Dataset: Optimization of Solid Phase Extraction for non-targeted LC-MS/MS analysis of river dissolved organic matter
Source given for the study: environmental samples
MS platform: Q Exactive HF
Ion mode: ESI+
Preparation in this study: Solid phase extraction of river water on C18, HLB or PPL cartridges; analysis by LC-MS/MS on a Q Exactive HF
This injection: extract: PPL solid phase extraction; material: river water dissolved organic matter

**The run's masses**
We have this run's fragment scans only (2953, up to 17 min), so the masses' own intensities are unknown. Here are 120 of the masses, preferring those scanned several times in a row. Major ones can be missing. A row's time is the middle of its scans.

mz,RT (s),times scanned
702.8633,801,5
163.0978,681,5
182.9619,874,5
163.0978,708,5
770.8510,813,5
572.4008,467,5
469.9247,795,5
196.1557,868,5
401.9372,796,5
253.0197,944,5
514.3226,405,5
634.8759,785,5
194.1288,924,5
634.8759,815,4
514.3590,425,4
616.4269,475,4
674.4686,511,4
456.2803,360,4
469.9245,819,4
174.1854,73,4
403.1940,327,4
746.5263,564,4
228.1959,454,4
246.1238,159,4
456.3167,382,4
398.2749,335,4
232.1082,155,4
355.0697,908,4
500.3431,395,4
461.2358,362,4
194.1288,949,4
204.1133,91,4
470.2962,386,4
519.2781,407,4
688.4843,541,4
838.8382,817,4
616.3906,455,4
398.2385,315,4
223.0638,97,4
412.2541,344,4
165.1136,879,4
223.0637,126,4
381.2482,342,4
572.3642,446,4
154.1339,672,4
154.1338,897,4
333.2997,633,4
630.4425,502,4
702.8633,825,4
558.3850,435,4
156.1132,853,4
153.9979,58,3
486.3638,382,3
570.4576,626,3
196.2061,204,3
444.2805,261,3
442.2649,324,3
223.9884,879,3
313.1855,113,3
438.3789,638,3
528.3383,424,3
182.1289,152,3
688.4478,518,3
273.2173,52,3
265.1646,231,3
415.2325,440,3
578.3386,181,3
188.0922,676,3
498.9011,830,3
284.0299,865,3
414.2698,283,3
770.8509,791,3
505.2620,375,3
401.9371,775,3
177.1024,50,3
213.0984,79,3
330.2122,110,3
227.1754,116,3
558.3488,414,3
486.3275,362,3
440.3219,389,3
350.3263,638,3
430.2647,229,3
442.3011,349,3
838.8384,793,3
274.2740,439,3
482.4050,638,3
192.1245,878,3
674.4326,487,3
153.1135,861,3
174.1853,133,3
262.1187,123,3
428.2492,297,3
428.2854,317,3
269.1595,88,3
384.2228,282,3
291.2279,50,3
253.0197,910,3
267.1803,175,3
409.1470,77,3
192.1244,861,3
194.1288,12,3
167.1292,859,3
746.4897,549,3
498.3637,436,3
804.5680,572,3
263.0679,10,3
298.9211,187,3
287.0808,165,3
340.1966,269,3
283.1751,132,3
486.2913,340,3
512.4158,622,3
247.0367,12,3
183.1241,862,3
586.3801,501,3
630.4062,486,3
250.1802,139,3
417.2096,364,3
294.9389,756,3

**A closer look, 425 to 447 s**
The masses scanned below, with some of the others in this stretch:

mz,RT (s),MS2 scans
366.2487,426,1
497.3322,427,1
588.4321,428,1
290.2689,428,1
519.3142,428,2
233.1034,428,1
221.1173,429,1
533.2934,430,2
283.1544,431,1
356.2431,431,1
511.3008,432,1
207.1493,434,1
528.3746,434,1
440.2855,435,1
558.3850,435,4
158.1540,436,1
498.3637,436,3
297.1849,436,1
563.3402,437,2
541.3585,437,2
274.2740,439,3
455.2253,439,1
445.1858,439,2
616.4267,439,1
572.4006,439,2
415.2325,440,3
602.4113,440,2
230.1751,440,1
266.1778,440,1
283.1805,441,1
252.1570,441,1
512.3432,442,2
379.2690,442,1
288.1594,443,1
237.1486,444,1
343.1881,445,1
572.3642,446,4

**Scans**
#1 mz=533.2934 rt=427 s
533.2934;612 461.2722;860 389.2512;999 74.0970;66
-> Ion C24H46NaO11+, likely [M+Na]+ of C24H46O11; structure open. Confidence 0.73.
Peak assignments: 389.2512 = C18H38NaO7+ (loss of C6H8O4); 461.2722 = C21H42NaO9+ (loss of C3H4O2); 533.2934 = precursor

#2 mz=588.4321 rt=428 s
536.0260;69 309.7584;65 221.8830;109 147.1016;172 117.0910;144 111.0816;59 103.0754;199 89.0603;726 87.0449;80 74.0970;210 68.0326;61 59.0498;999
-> Ion formula probably C28H62NO11+. Confidence 0.65.
Peak assignments: 59.0498 = C3H7O+; 87.0449 = C4H7O2+; 89.0603 = C4H9O2+; 103.0754 = C5H11O2+; 117.0910 = C6H13O2+; 147.1016 = C7H15O3+

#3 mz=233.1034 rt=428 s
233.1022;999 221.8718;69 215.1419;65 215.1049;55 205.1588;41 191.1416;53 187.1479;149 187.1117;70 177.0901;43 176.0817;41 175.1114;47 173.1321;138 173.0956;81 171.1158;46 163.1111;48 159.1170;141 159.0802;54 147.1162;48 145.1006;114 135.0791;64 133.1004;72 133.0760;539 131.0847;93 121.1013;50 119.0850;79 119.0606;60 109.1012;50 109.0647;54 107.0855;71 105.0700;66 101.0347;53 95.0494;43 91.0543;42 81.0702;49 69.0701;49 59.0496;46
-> Ion C11H13N4O2+, likely [M+H]+ of C11H12N4O2; structure open. Confidence 0.81.
Ranked candidates for C11H12N4O2 [M+H]+: 4,6-dimethoxy-N-phenyl-1,3,5-triazin-2-amine, COc1nc(Nc2ccccc2)nc(OC)n1: 0.49; not listed: 0.51
Peak assignments: 59.0496 = C3H7O+ (loss of C8H6N4O); 69.0701 = C5H9+ (loss of C6H4N4O2); 81.0702 = C6H9+ (loss of C5H4N4O2); 91.0543 = C7H7+ (loss of C4H6N4O2); 95.0494 = C6H7O+ (loss of C5H6N4O); 101.0347 = C3H5N2O2+ (loss of C8H8N2); 105.0700 = C8H9+ (loss of C3H4N4O2); 107.0855 = C8H11+ (loss of C3H2N4O2); 109.0647 = C7H9O+ (loss of C4H4N4O); 109.1012 = C8H13+ (loss of C3N4O2); 119.0606 = C7H7N2+ (loss of C4H6N2O2); 119.0850 = C9H11+ (loss of C2H2N4O2); 121.1013 = C9H13+ (loss of C2N4O2); 133.0760 = C8H9N2+ (loss of C3H4N2O2); 173.0956 = C10H11N3+•; 176.0817 = C9H10N3O+ (loss of C2H3NO); 233.1022 = precursor

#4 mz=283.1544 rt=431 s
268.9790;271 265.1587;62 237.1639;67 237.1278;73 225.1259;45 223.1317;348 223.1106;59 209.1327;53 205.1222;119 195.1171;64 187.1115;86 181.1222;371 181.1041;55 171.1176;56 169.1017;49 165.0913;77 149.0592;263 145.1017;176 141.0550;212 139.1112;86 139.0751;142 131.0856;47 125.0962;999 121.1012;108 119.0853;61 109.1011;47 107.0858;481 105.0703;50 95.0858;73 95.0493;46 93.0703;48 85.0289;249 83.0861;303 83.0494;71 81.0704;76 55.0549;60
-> Ion C15H23O5+, likely [M+H]+ of C15H22O5; structure open. Confidence 0.86.
Peak assignments: 55.0549 = C4H7+; 81.0704 = C6H9+; 83.0494 = C5H7O+; 83.0861 = C6H11+; 85.0289 = C4H5O2+ (loss of C11H18O3); 93.0703 = C7H9+ (loss of C8H14O5); 95.0493 = C6H7O+ (loss of C9H16O4); 95.0858 = C7H11+ (loss of C8H12O5); 105.0703 = C8H9+ (loss of C7H14O5); 107.0858 = C8H11+ (loss of C7H12O5); 109.1011 = C8H13+ (loss of C7H10O5); 119.0853 = C9H11+ (loss of C6H12O5); 121.1012 = C9H13+ (loss of C6H10O5); 125.0962 = C8H13O+ (loss of C7H10O4); 131.0856 = C10H11+ (loss of C5H12O5); 139.0751 = C8H11O2+ (loss of C7H12O3); 139.1112 = C9H15O+ (loss of C6H8O4); 141.0550 = C7H9O3+ (loss of C8H14O2); 145.1017 = C11H13+ (loss of C4H10O5); 149.0592 = C9H9O2+ (loss of C6H14O3); 165.0913 = C10H13O2+ (loss of C5H10O3); 169.1017 = C13H13+; 171.1176 = C13H15+; 181.1222 = C11H17O2+ (loss of C4H6O3); 187.1115 = C13H15O+; 205.1222 = C13H17O2+ (loss of C2H6O3)

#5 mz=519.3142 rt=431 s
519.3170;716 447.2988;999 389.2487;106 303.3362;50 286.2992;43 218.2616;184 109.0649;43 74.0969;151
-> Composition C24H48NaO10+; not identified further. Another ion of the same compound would help confirm this.

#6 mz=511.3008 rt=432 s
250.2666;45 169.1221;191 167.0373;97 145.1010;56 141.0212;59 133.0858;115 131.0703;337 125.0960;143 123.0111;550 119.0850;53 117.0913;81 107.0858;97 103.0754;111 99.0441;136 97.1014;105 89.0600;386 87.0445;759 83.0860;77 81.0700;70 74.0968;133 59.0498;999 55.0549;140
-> Low-mass fragments fit 169.1221 C10H17O2+, 145.1010 C11H13+, 133.0858 C6H13O3+, 131.0703 C6H11O3+, 125.0960 C8H13O+, 117.0913 C6H13O2+, 107.0858 C8H11+, 103.0754 C5H11O2+, 99.0441 C5H7O2+, 97.1014 C7H13+, 89.0600 C4H9O2+, 87.0445 C4H7O2+, 83.0860 C6H11+, 81.0700 C6H9+, 74.0968 C4H12N+. Often a marker: 89.0600 (polyethylene glycol unit); isomers are possible.

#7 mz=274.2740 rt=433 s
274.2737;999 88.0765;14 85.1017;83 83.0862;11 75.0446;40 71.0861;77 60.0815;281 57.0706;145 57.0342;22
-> Tentatively (3-decoxy-2-hydroxypropyl)-trimethylazanium, CCCCCCCCCCOCC(O)C[N+](C)(C)C or a related isomer (C16H36NO2, [M]+). Confidence 0.54.
Peak assignments: 57.0342 = C3H5O+; 57.0706 = C4H9+; 60.0815 = C3H10N+; 71.0861 = C5H11+; 75.0446 = C3H7O2+ (loss of C13H29N); 83.0862 = C6H11+; 85.1017 = C6H13+ (loss of C10H23NO2); 88.0765 = C4H10NO+ (loss of C12H26O); 274.2737 = precursor

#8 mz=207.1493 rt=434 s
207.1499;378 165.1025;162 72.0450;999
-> Likely Isoproturon, CC(C)c1ccc(NC(=O)N(C)C)cc1 (C12H18N2O, [M+H]+). Confidence 0.87.
Ranked candidates for C12H18N2O [M+H]+: Isoproturon, CC(C)c1ccc(NC(=O)N(C)C)cc1: 0.87; not listed: 0.13
Peak assignments: 72.0450 = C3H6NO+ (loss of C9H13N); 165.1025 = C9H13N2O+ (loss of C3H6); 207.1499 = precursor

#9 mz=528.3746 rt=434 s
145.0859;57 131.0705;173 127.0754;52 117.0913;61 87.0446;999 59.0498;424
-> Ion C25H54NO10+, likely [M+NH4]+ of C25H50O10; structure open. Confidence 0.86.
Peak assignments: 59.0498 = C3H7O+; 87.0446 = C4H7O2+; 117.0913 = C6H13O2+; 127.0754 = C7H11O2+; 131.0705 = C6H11O3+; 145.0859 = C7H13O3+

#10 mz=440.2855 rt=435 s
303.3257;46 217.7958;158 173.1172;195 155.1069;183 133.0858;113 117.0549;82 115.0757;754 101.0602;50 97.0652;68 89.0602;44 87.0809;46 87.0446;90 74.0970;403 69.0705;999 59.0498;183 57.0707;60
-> Ion formula probably C20H42NO9+. Confidence 0.51.
Peak assignments: 57.0707 = C4H9+; 59.0498 = C3H7O+; 69.0705 = C5H9+; 87.0446 = C4H7O2+; 87.0809 = C5H11O+; 89.0602 = C4H9O2+; 97.0652 = C6H9O+; 101.0602 = C5H9O2+; 115.0757 = C6H11O2+; 117.0549 = C5H9O3+; 133.0858 = C6H13O3+; 155.1069 = C9H15O2+; 173.1172 = C9H17O3+

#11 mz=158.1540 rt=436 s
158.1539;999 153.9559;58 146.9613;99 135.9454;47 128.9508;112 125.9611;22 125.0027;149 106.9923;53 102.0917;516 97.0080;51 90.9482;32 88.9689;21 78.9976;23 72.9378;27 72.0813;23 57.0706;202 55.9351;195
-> Ion C9H20NO+, likely [M+H]+ of C9H19NO; structure open. Confidence 0.88.
Ranked candidates for C9H19NO [M+H]+: 3-methyl-N-(2-methylpropyl)butanamide, CC(C)CNC(=O)CC(C)C: 0.06; N-(2-methylpropyl)pentanamide, CCCCC(=O)NCC(C)C: 0.06; N,N-dibutylformamide, CCCCN(C=O)CCCC: 0.05; not listed: 0.83
Peak assignments: 57.0706 = C4H9+ (loss of C5H11NO); 72.0813 = C4H10N+ (loss of C5H10O); 102.0917 = C5H12NO+ (loss of C4H8); 158.1539 = precursor

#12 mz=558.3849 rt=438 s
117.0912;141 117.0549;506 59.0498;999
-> Ion C26H56NO11+, likely [M+NH4]+ of C26H52O11; structure open. Confidence 0.86.
Ranked candidates for C26H52O11 [M+NH4]+: CC(O)COC(C)COC(C)COC(C)COC(C)COC(C)COC(C)COC(C)COCC(=O)O (in silico): 0.11; CC(CO)OCC(C)OCC(C)OCC(C)OCC(C)OCC(C)OCC(C)OCC(C)OCC(=O)O (in silico): 0.03; not listed: 0.86
Peak assignments: 59.0498 = C3H7O+; 117.0549 = C5H9O3+; 117.0912 = C6H13O2+

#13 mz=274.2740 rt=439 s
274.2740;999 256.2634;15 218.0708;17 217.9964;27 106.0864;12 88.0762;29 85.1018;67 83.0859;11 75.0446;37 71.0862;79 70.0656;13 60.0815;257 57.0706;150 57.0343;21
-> Composition C16H36NO2+; not identified further. Confidence 1.00.
Peak assignments: 57.0343 = C3H5O+; 57.0706 = C4H9+; 60.0815 = C3H10N+; 70.0656 = C4H8N+; 71.0862 = C5H11+; 75.0446 = C3H7O2+ (loss of C13H29N); 83.0859 = C6H11+; 85.1018 = C6H13+ (loss of C10H23NO2); 88.0762 = C4H10NO+ (loss of C12H26O); 106.0864 = C4H12NO2+ (loss of C12H24); 256.2634 = C16H34NO+ (loss of H2O); 274.2740 = precursor

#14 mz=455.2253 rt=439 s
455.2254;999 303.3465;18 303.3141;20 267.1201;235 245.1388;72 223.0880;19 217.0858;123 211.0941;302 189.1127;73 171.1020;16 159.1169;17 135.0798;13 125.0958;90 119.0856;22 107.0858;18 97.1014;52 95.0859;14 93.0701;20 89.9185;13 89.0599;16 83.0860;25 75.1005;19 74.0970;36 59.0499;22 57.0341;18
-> Ion formula probably C21H36NaO9+.
Peak assignments: 57.0341 = C3H5O+; 59.0499 = C3H7O+; 83.0860 = C6H11+; 89.0599 = C4H9O2+; 93.0701 = C7H9+; 95.0859 = C7H11+; 97.1014 = C7H13+; 107.0858 = C8H11+; 119.0856 = C9H11+; 125.0958 = C8H13O+; 135.0798 = C9H11O+; 159.1169 = C12H15+; 171.1020 = C9H15O3+; 189.1127 = C9H17O4+; 211.0941 = C9H16NaO4+; 217.0858 = C13H13O3+; 245.1388 = C12H21O5+; 267.1201 = C12H20NaO5+ (loss of C9H16O4); 455.2254 = precursor

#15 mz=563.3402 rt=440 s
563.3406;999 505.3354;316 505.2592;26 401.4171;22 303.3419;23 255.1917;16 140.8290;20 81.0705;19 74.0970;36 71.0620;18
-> Comes out with scan 12, and the two masses fit one molecule, C26H52O11, as [M+NH4]+ there and [M+Na]+ here. So this ion is probably C26H52NaO11+.
Peak assignments: 81.0705 = C6H9+; 505.3354 = C24H50NaO9+ (loss of C2H2O2); 563.3406 = precursor

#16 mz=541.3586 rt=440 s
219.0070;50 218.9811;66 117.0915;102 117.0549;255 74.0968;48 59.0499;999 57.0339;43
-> Elutes with scan 12, and the two masses fit one molecule, C26H52O11, as [M+NH4]+ there and [M+H]+ here. The ion is then C26H53O11+.
Peak assignments: 57.0339 = C3H5O+; 59.0499 = C3H7O+; 117.0549 = C5H9O3+; 117.0915 = C6H13O2+

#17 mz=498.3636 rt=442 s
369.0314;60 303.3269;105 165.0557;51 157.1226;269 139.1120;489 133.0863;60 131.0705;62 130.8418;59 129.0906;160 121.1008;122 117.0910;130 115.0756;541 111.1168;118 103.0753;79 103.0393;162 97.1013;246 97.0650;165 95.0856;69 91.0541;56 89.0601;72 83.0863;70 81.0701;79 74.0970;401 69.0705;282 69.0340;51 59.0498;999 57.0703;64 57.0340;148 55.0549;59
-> Composition C24H52NO9+; not identified further. A better scan would help confirm this. Confidence 0.93.
Peak assignments: 55.0549 = C4H7+; 57.0340 = C3H5O+; 57.0703 = C4H9+; 59.0498 = C3H7O+; 69.0340 = C4H5O+; 69.0705 = C5H9+; 81.0701 = C6H9+; 83.0863 = C6H11+; 89.0601 = C4H9O2+; 91.0541 = C7H7+; 95.0856 = C7H11+; 97.0650 = C6H9O+; 97.1013 = C7H13+; 103.0393 = C4H7O3+; 103.0753 = C5H11O2+; 111.1168 = C8H15+; 115.0756 = C6H11O2+; 117.0910 = C6H13O2+; 121.1008 = C9H13+; 129.0906 = C7H13O2+; 131.0705 = C6H11O3+; 133.0863 = C6H13O3+; 139.1120 = C9H15O+; 157.1226 = C9H17O2+; 165.0557 = C9H9O3+

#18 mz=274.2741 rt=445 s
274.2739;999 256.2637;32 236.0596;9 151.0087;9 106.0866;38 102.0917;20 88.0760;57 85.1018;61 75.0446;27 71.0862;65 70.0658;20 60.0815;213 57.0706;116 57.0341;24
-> Composition C16H36NO2+; not identified further. Confidence 1.00.
Peak assignments: 57.0341 = C3H5O+; 57.0706 = C4H9+; 60.0815 = C3H10N+; 70.0658 = C4H8N+; 71.0862 = C5H11+; 75.0446 = C3H7O2+ (loss of C13H29N); 85.1018 = C6H13+ (loss of C10H23NO2); 88.0760 = C4H10NO+ (loss of C12H26O); 102.0917 = C5H12NO+ (loss of C11H24O); 106.0866 = C4H12NO2+ (loss of C12H24); 256.2637 = C16H34NO+ (loss of H2O); 274.2739 = precursor

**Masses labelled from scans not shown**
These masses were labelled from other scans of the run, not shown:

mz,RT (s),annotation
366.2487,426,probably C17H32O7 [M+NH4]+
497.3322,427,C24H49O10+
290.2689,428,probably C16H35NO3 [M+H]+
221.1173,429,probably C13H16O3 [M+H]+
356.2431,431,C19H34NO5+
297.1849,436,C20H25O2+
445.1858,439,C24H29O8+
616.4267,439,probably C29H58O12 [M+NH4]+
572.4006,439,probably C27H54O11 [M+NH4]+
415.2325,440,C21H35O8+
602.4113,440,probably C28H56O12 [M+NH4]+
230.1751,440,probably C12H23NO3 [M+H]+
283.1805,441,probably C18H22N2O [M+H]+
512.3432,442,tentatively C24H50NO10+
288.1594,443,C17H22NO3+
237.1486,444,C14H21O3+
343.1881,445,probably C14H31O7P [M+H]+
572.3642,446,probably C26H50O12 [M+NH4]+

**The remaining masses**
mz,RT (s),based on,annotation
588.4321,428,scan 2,tentatively C28H62NO11+
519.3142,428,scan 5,probably C24H48NaO10+
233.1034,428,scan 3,probably C11H12N4O2 [M+H]+
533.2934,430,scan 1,probably C24H46O11 [M+Na]+
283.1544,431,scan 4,probably C15H22O5 [M+H]+
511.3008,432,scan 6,not assigned
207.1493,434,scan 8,"likely Isoproturon, C12H18N2O [M+H]+"
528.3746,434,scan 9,probably C25H50O10 [M+NH4]+
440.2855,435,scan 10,tentatively C20H42NO9+
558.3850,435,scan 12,probably C26H52O11 [M+NH4]+
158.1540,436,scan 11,probably C9H19NO [M+H]+
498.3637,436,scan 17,probably C24H52NO9+
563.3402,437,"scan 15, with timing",probably [M+Na]+ of the molecule that gives 558.3850 (C26H52O11)
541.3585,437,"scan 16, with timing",probably [M+H]+ of the molecule that gives 558.3850 (C26H52O11)
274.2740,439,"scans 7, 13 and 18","tentatively (3-decoxy-2-hydroxypropyl)-trimethylazanium or an isomer, C16H36NO2 [M]+, usually a lab contaminant"
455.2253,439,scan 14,tentatively C21H36NaO9+
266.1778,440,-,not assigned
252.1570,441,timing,probably [M+Na]+ of the molecule that gives 230.1751 (C12H23NO3)
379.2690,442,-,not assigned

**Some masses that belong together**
- At 435 s, 3 masses probably come from one molecule, C26H52O11: 558.3850 [M+NH4]+, 541.3585 [M+H]+ and 563.3402 [M+Na]+.
- At 440 s, 2 masses probably come from one molecule, C12H23NO3: 230.1751 [M+H]+ and 252.1570 [M+Na]+.